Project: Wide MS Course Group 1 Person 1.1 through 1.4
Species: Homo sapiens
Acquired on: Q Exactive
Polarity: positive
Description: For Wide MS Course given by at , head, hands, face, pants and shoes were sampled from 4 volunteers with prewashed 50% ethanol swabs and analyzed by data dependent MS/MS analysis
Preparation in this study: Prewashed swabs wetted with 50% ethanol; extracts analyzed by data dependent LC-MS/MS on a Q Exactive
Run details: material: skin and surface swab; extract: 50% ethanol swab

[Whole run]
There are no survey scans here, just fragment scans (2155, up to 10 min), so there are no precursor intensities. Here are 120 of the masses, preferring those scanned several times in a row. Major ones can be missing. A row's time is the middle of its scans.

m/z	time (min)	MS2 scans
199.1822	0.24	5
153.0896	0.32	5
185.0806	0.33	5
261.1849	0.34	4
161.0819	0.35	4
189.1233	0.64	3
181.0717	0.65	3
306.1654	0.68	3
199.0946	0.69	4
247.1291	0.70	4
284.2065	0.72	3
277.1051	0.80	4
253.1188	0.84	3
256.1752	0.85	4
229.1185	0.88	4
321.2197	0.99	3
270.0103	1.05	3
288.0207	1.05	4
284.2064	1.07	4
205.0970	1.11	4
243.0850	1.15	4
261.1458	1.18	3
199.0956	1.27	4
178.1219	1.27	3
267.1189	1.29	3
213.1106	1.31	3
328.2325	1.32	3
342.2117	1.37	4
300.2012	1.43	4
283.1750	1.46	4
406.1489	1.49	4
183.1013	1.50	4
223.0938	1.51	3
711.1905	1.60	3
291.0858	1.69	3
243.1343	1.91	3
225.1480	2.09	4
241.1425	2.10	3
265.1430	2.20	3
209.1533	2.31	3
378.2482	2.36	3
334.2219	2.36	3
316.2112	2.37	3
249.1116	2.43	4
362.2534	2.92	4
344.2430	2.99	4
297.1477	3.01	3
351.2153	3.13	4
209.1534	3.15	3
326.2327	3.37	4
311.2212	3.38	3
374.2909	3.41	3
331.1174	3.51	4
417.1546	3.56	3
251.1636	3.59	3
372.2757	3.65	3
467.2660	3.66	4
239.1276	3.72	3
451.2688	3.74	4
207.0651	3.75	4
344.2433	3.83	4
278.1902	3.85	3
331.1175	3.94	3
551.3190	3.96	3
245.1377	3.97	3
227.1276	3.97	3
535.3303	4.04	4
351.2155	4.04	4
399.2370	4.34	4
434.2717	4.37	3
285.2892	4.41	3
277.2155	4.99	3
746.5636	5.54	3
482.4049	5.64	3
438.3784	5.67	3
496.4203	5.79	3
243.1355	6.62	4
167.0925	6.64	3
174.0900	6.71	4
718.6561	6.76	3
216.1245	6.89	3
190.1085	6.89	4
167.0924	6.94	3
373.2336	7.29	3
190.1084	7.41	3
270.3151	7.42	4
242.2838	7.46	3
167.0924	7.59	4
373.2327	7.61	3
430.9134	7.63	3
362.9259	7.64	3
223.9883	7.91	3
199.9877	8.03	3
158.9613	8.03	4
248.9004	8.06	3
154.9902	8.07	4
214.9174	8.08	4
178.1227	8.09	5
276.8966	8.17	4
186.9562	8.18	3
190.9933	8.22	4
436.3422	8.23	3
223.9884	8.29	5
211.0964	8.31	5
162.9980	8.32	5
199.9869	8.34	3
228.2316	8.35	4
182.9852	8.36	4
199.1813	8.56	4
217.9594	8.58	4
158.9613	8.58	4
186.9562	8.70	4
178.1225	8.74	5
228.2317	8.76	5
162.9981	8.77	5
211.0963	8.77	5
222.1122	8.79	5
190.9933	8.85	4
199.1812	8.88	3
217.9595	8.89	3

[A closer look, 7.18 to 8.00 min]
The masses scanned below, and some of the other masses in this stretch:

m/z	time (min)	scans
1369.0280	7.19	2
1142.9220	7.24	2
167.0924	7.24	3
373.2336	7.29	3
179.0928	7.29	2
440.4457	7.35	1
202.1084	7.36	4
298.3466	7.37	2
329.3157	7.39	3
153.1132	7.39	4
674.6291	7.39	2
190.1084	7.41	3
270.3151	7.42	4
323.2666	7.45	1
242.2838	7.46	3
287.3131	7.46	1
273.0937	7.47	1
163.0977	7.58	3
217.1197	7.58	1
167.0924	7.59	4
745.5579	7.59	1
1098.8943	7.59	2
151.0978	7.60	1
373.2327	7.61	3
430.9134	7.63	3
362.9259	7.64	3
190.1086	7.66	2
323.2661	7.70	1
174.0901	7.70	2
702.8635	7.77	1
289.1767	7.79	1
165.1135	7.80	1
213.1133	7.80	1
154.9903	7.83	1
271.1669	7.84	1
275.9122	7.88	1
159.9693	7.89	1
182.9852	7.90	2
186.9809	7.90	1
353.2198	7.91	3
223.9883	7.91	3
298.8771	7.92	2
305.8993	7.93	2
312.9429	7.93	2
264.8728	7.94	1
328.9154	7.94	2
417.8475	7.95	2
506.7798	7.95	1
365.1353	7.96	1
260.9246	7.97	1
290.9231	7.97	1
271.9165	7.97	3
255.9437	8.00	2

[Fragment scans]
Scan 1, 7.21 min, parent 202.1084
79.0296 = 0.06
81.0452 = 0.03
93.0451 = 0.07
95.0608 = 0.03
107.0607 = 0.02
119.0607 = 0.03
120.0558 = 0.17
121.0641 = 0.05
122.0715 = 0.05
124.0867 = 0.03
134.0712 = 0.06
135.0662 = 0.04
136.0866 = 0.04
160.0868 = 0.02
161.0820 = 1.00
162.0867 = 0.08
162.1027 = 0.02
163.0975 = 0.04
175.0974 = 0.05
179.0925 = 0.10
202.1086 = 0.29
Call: Ion formula C10H12N5+; adduct and structure open.
Fragment ions:
m/z 202.1086 C10H12N5+ (precursor)
m/z 175.0974 C9H11N4+ (HCN lost)
m/z 163.0975 C8H11N4+ (C2HN lost)
m/z 161.0820 C8H9N4+ (C2H3N lost)
m/z 136.0866 C7H10N3+ (C3H2N2 lost)
m/z 134.0712 C7H8N3+ (C3H4N2 lost)
m/z 122.0715 C6H8N3+ (C4H4N2 lost)
m/z 120.0558 C6H6N3+ (C4H6N2 lost)
m/z 93.0451 C5H5N2+ (C5H7N3 lost)
m/z 79.0296 C4H3N2+ (C6H9N3 lost)

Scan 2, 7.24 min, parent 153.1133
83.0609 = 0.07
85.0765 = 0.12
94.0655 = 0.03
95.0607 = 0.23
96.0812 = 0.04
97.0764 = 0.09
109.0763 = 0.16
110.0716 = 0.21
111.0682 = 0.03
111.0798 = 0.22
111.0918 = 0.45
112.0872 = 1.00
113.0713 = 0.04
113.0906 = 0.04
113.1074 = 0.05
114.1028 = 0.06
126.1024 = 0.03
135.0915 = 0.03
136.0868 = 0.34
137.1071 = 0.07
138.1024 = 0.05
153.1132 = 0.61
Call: Ion formula C7H13N4+; adduct and structure open.
Fragment ions:
m/z 153.1132 C7H13N4+ (precursor)
m/z 136.0868 C7H10N3+ (NH3 lost)
m/z 114.1028 C5H12N3+ (C2HN lost)
m/z 113.1074 C6H13N2+ (CN2 lost)
m/z 112.0872 C5H10N3+ (C2H3N lost)
m/z 111.0918 C6H11N2+ (CH2N2 lost)
m/z 110.0716 C5H8N3+ (C2H5N lost)
m/z 109.0763 C6H9N2+ (CH4N2 lost)
m/z 97.0764 C5H9N2+ (C2H4N2 lost)
m/z 95.0607 C5H7N2+ (C2H6N2 lost)
m/z 85.0765 C4H9N2+ (C3H4N2 lost)
m/z 83.0609 C4H7N2+ (C3H6N2 lost)

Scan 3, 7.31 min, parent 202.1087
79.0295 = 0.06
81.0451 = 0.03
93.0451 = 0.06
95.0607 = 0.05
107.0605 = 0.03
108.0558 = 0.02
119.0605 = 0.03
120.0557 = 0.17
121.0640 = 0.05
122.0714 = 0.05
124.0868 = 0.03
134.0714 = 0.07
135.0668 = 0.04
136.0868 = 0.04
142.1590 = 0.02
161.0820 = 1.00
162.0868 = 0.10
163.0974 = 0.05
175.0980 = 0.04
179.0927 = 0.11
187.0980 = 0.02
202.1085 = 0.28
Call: Ion formula C10H12N5+; adduct and structure open.
Fragment ions:
m/z 202.1085 C10H12N5+ (precursor)
m/z 175.0980 C9H11N4+ (HCN lost)
m/z 163.0974 C8H11N4+ (C2HN lost)
m/z 161.0820 C8H9N4+ (C2H3N lost)
m/z 136.0868 C7H10N3+ (C3H2N2 lost)
m/z 134.0714 C7H8N3+ (C3H4N2 lost)
m/z 122.0714 C6H8N3+ (C4H4N2 lost)
m/z 120.0557 C6H6N3+ (C4H6N2 lost)
m/z 95.0607 C5H7N2+ (C5H5N3 lost)
m/z 93.0451 C5H5N2+ (C5H7N3 lost)
m/z 79.0295 C4H3N2+ (C6H9N3 lost)

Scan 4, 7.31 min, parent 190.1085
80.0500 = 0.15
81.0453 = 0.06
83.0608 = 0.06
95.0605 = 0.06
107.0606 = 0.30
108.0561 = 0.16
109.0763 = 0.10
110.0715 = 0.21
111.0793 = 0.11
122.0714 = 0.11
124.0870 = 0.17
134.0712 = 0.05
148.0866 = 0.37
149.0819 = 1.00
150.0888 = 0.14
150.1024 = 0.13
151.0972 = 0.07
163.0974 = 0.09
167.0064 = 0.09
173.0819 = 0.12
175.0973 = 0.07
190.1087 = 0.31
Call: Ion formula C9H12N5+; adduct and structure open.
Fragment ions:
m/z 190.1087 C9H12N5+ (precursor)
m/z 173.0819 C9H9N4+ (NH3 lost)
m/z 163.0974 C8H11N4+ (HCN lost)
m/z 151.0972 C7H11N4+ (C2HN lost)
m/z 150.1024 C8H12N3+ (CN2 lost)
m/z 149.0819 C7H9N4+ (C2H3N lost)
m/z 148.0866 C8H10N3+ (CH2N2 lost)
m/z 134.0712 C7H8N3+ (C2H4N2 lost)
m/z 124.0870 C6H10N3+ (C3H2N2 lost)
m/z 122.0714 C6H8N3+ (C3H4N2 lost)
m/z 110.0715 C5H8N3+ (C4H4N2 lost)
m/z 109.0763 C6H9N2+ (C3H3N3 lost)
m/z 108.0561 C5H6N3+ (C4H6N2 lost)
m/z 107.0606 C6H7N2+ (C3H5N3 lost)
m/z 95.0605 C5H7N2+ (C4H5N3 lost)
m/z 83.0608 C4H7N2+ (C5H5N3 lost)
m/z 81.0453 C4H5N2+ (C5H7N3 lost)
m/z 80.0500 C5H6N+ (C4H6N4 lost)

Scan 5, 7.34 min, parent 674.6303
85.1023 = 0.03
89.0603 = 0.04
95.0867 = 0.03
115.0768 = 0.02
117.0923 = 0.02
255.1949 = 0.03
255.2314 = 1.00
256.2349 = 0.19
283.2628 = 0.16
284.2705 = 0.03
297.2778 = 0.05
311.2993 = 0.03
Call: Candidate ion formulas, none certain: C40H84NO6+ 0.25.

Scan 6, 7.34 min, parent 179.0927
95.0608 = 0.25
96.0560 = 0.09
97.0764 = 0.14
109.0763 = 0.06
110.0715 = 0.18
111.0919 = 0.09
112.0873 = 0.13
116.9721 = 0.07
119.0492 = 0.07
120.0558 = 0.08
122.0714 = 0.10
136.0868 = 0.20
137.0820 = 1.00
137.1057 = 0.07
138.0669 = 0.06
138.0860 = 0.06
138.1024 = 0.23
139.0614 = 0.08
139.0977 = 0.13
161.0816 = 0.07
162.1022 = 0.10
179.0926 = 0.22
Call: Ion formula C8H11N4O+; adduct and structure open.
Fragment ions:
m/z 179.0926 C8H11N4O+ (precursor)
m/z 161.0816 C8H9N4+ (H2O lost)
m/z 139.0614 C5H7N4O+ (C3H4 lost)
m/z 138.0669 C6H8N3O+ (C2H3N lost)
m/z 137.0820 C6H9N4+ (C2H2O lost)
m/z 136.0868 C7H10N3+ (HNCO lost)
m/z 122.0714 C6H8N3+ (C2H3NO lost)
m/z 120.0558 C6H6N3+ (C2H5NO lost)
m/z 112.0873 C5H10N3+ (C3HNO lost)
m/z 111.0919 C6H11N2+ (C2N2O lost)
m/z 110.0715 C5H8N3+ (C3H3NO lost)
m/z 109.0763 C6H9N2+ (C2H2N2O lost)
m/z 97.0764 C5H9N2+ (C3H2N2O lost)
m/z 96.0560 C4H6N3+ (C4H5NO lost)
m/z 95.0608 C5H7N2+ (C3H4N2O lost)

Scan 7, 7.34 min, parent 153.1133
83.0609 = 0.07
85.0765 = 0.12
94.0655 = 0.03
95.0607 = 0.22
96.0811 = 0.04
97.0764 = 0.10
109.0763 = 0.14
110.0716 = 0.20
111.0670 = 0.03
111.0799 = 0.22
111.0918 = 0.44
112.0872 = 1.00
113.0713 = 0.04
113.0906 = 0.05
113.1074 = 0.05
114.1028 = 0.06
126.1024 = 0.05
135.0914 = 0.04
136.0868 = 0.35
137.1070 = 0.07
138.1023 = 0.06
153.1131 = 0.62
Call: Ion formula C7H13N4+; adduct and structure open.
Fragment ions:
m/z 153.1131 C7H13N4+ (precursor)
m/z 136.0868 C7H10N3+ (NH3 lost)
m/z 126.1024 C6H12N3+ (HCN lost)
m/z 114.1028 C5H12N3+ (C2HN lost)
m/z 113.1074 C6H13N2+ (CN2 lost)
m/z 112.0872 C5H10N3+ (C2H3N lost)
m/z 111.0918 C6H11N2+ (CH2N2 lost)
m/z 110.0716 C5H8N3+ (C2H5N lost)
m/z 109.0763 C6H9N2+ (CH4N2 lost)
m/z 97.0764 C5H9N2+ (C2H4N2 lost)
m/z 96.0811 C6H10N+ (CH3N3 lost)
m/z 95.0607 C5H7N2+ (C2H6N2 lost)
m/z 85.0765 C4H9N2+ (C3H4N2 lost)
m/z 83.0609 C4H7N2+ (C3H6N2 lost)

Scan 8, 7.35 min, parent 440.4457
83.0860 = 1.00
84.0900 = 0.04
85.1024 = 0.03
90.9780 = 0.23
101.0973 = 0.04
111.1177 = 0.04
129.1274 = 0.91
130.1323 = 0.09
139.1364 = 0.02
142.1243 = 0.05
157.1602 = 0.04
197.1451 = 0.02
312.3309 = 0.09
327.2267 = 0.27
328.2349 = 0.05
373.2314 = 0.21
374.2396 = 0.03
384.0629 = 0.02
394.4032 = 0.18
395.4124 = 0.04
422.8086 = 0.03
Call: Candidate ion formulas, none certain: C28H58NO2+ 0.57. Top candidate: [M+H]+ of C28H57NO2. Under C28H58NO2+: assigned product ions: 394.4032 C26H52NO+, 129.1274 C8H17O+, 111.1177 C8H15+, 83.0860 C6H11+.

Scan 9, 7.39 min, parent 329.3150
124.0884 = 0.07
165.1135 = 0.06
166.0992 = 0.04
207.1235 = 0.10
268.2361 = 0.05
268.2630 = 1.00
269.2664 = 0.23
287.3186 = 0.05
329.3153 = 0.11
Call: [M+H]+ of C19H40N2O2; a weak lead is N,N-dimethyl-3-(tetradecanoylamino)propan-1-amine oxide, CCCCCCCCCCCCCC(=O)NCCC[N+](C)(C)[O-] or something close to it.
Fragment ions:
m/z 329.3153 C19H41N2O2+ (precursor)
m/z 268.2630 C17H34NO+ (C2H7NO lost)

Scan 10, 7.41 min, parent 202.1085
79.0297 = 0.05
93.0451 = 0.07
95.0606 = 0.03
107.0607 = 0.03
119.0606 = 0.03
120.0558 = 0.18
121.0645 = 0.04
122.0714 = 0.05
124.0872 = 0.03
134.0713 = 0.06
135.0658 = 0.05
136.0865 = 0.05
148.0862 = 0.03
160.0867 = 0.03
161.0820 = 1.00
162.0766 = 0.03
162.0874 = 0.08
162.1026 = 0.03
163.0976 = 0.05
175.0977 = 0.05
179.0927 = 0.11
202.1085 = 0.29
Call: Ion formula C10H12N5+; adduct and structure open.
Fragment ions:
m/z 202.1085 C10H12N5+ (precursor)
m/z 175.0977 C9H11N4+ (HCN lost)
m/z 163.0976 C8H11N4+ (C2HN lost)
m/z 161.0820 C8H9N4+ (C2H3N lost)
m/z 136.0865 C7H10N3+ (C3H2N2 lost)
m/z 135.0658 C6H7N4+ (C4H5N lost)
m/z 134.0713 C7H8N3+ (C3H4N2 lost)
m/z 122.0714 C6H8N3+ (C4H4N2 lost)
m/z 120.0558 C6H6N3+ (C4H6N2 lost)
m/z 93.0451 C5H5N2+ (C5H7N3 lost)
m/z 79.0297 C4H3N2+ (C6H9N3 lost)

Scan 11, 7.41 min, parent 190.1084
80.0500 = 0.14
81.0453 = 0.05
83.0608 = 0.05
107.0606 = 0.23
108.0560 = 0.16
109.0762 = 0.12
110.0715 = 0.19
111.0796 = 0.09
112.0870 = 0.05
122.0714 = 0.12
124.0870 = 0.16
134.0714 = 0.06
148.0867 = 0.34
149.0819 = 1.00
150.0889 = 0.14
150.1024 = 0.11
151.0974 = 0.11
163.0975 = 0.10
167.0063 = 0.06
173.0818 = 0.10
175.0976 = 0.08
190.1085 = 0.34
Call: Ion formula C9H12N5+; adduct and structure open.
Fragment ions:
m/z 190.1085 C9H12N5+ (precursor)
m/z 173.0818 C9H9N4+ (NH3 lost)
m/z 163.0975 C8H11N4+ (HCN lost)
m/z 151.0974 C7H11N4+ (C2HN lost)
m/z 150.1024 C8H12N3+ (CN2 lost)
m/z 149.0819 C7H9N4+ (C2H3N lost)
m/z 148.0867 C8H10N3+ (CH2N2 lost)
m/z 134.0714 C7H8N3+ (C2H4N2 lost)
m/z 124.0870 C6H10N3+ (C3H2N2 lost)
m/z 122.0714 C6H8N3+ (C3H4N2 lost)
m/z 112.0870 C5H10N3+ (C4H2N2 lost)
m/z 110.0715 C5H8N3+ (C4H4N2 lost)
m/z 109.0762 C6H9N2+ (C3H3N3 lost)
m/z 108.0560 C5H6N3+ (C4H6N2 lost)
m/z 107.0606 C6H7N2+ (C3H5N3 lost)
m/z 83.0608 C4H7N2+ (C5H5N3 lost)
m/z 81.0453 C4H5N2+ (C5H7N3 lost)
m/z 80.0500 C5H6N+ (C4H6N4 lost)

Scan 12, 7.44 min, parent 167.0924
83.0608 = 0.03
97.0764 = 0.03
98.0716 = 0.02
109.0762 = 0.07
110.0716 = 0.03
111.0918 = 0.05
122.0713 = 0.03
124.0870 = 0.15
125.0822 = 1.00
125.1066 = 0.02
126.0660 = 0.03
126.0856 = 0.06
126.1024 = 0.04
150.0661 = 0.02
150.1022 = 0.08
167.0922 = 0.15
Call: C7H11N4O+; most likely C7H10N4O as [M+H]+. No structure assigned. Class: Organonitrogen compounds.
Fragment ions:
m/z 167.0922 C7H11N4O+ (precursor)
m/z 125.0822 C5H9N4+ (C2H2O lost)
m/z 124.0870 C6H10N3+ (HNCO lost)
m/z 111.0918 C6H11N2+ (CN2O lost)
m/z 109.0762 C6H9N2+ (CH2N2O lost)
Structure candidates for C7H10N4O [M+H]+, most likely first:
CC(=O)Nc1nc(C)nc(C)n1 (in silico) 0.06
CC(=O)Nc1nnc(C)c(C)n1 (in silico) 0.05
N-[6-(methylamino)pyrimidin-4-yl]acetamide, CNc1cc(NC(C)=O)ncn1 0.04
other 0.85

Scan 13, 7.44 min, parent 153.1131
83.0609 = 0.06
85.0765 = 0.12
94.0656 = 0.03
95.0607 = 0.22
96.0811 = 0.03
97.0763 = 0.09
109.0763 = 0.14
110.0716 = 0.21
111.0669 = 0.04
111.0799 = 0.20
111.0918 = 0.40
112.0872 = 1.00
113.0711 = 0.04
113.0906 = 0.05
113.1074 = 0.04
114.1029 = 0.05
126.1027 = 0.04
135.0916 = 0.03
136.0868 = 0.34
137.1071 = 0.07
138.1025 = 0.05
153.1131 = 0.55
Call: Ion formula C7H13N4+; adduct and structure open.
Fragment ions:
m/z 153.1131 C7H13N4+ (precursor)
m/z 136.0868 C7H10N3+ (NH3 lost)
m/z 114.1029 C5H12N3+ (C2HN lost)
m/z 113.1074 C6H13N2+ (CN2 lost)
m/z 112.0872 C5H10N3+ (C2H3N lost)
m/z 111.0918 C6H11N2+ (CH2N2 lost)
m/z 110.0716 C5H8N3+ (C2H5N lost)
m/z 109.0763 C6H9N2+ (CH4N2 lost)
m/z 97.0763 C5H9N2+ (C2H4N2 lost)
m/z 95.0607 C5H7N2+ (C2H6N2 lost)
m/z 85.0765 C4H9N2+ (C3H4N2 lost)
m/z 83.0609 C4H7N2+ (C3H6N2 lost)

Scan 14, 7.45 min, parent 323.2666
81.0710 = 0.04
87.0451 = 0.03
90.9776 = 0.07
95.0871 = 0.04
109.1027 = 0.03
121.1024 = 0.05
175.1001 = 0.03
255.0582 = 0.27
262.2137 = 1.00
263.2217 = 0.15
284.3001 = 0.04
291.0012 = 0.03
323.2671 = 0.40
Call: [M+Na]+ of C17H36N2O2; probably lauramidopropyl dimethylamine oxide, CCCCCCCCCCCC(=O)NCCC[N+](C)(C)[O-] or a near isomer. This ion alone may not settle the call.
Fragment ions:
m/z 323.2671 C17H36N2NaO2+ (precursor)
m/z 262.2137 C15H29NNaO+ (C2H7NO lost)

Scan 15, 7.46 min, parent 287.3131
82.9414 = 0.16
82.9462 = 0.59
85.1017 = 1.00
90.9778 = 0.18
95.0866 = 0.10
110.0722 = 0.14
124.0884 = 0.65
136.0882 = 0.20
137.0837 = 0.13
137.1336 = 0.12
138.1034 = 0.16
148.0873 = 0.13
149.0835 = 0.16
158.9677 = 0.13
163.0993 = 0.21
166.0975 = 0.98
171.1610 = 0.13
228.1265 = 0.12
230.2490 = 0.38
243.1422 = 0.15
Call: Fragments with one fitting formula: 85.1017 C6H13+.

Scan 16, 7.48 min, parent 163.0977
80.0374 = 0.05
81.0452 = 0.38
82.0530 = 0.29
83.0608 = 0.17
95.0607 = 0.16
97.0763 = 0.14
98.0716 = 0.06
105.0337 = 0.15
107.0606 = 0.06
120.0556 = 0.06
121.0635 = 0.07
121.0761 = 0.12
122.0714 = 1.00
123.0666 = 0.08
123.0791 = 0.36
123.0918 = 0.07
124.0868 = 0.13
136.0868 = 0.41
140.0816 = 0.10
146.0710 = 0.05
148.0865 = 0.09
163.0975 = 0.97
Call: Ion formula C8H11N4+; adduct and structure open.
Fragment ions:
m/z 163.0975 C8H11N4+ (precursor)
m/z 146.0710 C8H8N3+ (NH3 lost)
m/z 136.0868 C7H10N3+ (HCN lost)
m/z 124.0868 C6H10N3+ (C2HN lost)
m/z 122.0714 C6H8N3+ (C2H3N lost)
m/z 121.0761 C7H9N2+ (CH2N2 lost)
m/z 120.0556 C6H6N3+ (C2H5N lost)
m/z 107.0606 C6H7N2+ (C2H4N2 lost)
m/z 98.0716 C4H8N3+ (C4H3N lost)
m/z 97.0763 C5H9N2+ (C3H2N2 lost)
m/z 95.0607 C5H7N2+ (C3H4N2 lost)
m/z 83.0608 C4H7N2+ (C4H4N2 lost)
m/z 81.0452 C4H5N2+ (C4H6N2 lost)

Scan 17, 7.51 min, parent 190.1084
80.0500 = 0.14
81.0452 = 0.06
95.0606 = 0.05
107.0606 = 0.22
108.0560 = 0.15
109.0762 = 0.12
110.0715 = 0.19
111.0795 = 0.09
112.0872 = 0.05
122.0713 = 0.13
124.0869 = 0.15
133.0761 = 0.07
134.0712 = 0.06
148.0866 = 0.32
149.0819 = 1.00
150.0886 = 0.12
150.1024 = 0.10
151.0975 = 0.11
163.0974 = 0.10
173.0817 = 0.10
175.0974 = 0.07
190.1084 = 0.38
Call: Ion formula C9H12N5+; adduct and structure open.
Fragment ions:
m/z 190.1084 C9H12N5+ (precursor)
m/z 173.0817 C9H9N4+ (NH3 lost)
m/z 163.0974 C8H11N4+ (HCN lost)
m/z 151.0975 C7H11N4+ (C2HN lost)
m/z 150.1024 C8H12N3+ (CN2 lost)
m/z 149.0819 C7H9N4+ (C2H3N lost)
m/z 148.0866 C8H10N3+ (CH2N2 lost)
m/z 134.0712 C7H8N3+ (C2H4N2 lost)
m/z 133.0761 C8H9N2+ (CH3N3 lost)
m/z 124.0869 C6H10N3+ (C3H2N2 lost)
m/z 122.0713 C6H8N3+ (C3H4N2 lost)
m/z 112.0872 C5H10N3+ (C4H2N2 lost)
m/z 110.0715 C5H8N3+ (C4H4N2 lost)
m/z 109.0762 C6H9N2+ (C3H3N3 lost)
m/z 108.0560 C5H6N3+ (C4H6N2 lost)
m/z 107.0606 C6H7N2+ (C3H5N3 lost)
m/z 95.0606 C5H7N2+ (C4H5N3 lost)
m/z 81.0452 C4H5N2+ (C5H7N3 lost)
m/z 80.0500 C5H6N+ (C4H6N4 lost)

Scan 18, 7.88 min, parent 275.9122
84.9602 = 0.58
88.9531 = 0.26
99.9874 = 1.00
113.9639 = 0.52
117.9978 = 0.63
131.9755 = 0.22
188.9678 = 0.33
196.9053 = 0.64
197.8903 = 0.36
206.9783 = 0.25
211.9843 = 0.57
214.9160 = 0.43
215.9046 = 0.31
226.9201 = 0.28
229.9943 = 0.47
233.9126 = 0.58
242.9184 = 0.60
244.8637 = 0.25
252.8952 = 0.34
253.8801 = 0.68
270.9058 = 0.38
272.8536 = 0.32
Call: Reads as inorganic or metal-containing ion.

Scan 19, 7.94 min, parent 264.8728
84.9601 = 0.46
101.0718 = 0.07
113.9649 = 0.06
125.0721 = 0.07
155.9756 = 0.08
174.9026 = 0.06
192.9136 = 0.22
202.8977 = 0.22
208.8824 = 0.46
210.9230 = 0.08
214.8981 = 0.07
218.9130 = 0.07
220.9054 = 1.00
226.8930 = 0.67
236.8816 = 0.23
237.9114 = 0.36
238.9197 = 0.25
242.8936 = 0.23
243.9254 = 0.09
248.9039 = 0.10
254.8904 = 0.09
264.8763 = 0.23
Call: Reads as inorganic or metal-containing ion.

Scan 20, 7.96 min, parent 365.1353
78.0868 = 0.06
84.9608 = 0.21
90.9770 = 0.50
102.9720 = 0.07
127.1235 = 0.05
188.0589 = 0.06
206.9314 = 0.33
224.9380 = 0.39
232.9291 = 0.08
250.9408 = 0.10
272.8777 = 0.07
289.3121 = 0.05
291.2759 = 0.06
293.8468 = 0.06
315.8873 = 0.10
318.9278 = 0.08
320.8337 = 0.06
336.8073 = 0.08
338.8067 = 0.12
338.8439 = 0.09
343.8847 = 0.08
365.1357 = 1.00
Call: Ion formula probably C20H22NaO5+. This ion alone may not settle the call. Some main peaks are unassigned, so the spectrum may be mixed.

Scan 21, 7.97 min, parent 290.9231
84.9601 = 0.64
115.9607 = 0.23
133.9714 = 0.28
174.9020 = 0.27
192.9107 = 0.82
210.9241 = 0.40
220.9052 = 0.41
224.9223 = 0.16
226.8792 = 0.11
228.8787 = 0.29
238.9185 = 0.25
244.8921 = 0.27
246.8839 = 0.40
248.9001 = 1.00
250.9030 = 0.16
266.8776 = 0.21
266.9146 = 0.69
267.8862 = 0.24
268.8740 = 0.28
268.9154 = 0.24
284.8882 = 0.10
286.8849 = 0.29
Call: Reads as inorganic or metal-containing ion.

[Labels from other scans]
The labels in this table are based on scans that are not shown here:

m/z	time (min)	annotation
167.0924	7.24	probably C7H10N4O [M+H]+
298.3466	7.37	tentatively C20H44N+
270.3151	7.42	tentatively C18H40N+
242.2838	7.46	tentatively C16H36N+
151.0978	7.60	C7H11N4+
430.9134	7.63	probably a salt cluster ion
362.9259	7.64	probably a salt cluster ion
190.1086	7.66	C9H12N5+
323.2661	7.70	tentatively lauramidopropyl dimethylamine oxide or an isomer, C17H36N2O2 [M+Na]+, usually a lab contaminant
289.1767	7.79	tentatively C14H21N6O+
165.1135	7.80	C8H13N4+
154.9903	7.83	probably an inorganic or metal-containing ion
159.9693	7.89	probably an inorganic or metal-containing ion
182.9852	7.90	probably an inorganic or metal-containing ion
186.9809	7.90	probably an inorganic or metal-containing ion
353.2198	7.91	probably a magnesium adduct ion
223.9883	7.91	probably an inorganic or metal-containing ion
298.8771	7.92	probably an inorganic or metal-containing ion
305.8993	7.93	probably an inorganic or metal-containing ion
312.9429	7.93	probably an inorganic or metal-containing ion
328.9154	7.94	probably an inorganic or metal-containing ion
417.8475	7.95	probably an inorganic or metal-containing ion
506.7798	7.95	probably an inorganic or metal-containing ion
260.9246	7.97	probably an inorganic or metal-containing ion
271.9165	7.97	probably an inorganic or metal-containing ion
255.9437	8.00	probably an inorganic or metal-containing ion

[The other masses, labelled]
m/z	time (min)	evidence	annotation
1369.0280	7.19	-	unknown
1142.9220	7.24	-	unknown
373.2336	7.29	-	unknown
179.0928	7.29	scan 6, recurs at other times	C8H11N4O+ (perhaps background, or a peak's tail)
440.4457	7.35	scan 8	unknown
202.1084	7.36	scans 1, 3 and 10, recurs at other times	C10H12N5+ (perhaps background, or a peak's tail)
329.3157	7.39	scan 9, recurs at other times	tentatively N,N-dimethyl-3-(tetradecanoylamino)propan-1-amine oxide or an isomer, C19H40N2O2 [M+H]+, usually a lab contaminant (perhaps background, or a peak's tail)
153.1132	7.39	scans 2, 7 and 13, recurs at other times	C7H13N4+ (perhaps background, or a peak's tail)
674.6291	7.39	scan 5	unknown
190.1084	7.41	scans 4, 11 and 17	C9H12N5+
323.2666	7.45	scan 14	likely lauramidopropyl dimethylamine oxide or an isomer, C17H36N2O2 [M+Na]+, usually a lab contaminant
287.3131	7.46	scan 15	unknown
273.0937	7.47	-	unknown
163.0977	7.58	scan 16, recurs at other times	C8H11N4+ (perhaps background, or a peak's tail)
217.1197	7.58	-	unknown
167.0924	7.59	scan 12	probably C7H10N4O [M+H]+
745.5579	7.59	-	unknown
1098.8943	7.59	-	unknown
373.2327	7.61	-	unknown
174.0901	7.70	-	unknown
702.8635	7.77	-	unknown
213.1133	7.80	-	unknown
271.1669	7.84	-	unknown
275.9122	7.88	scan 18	probably an inorganic or metal-containing ion
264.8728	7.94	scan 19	probably an inorganic or metal-containing ion
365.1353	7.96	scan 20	tentatively C20H22NaO5+ (the spectrum may be mixed)
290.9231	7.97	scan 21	probably an inorganic or metal-containing ion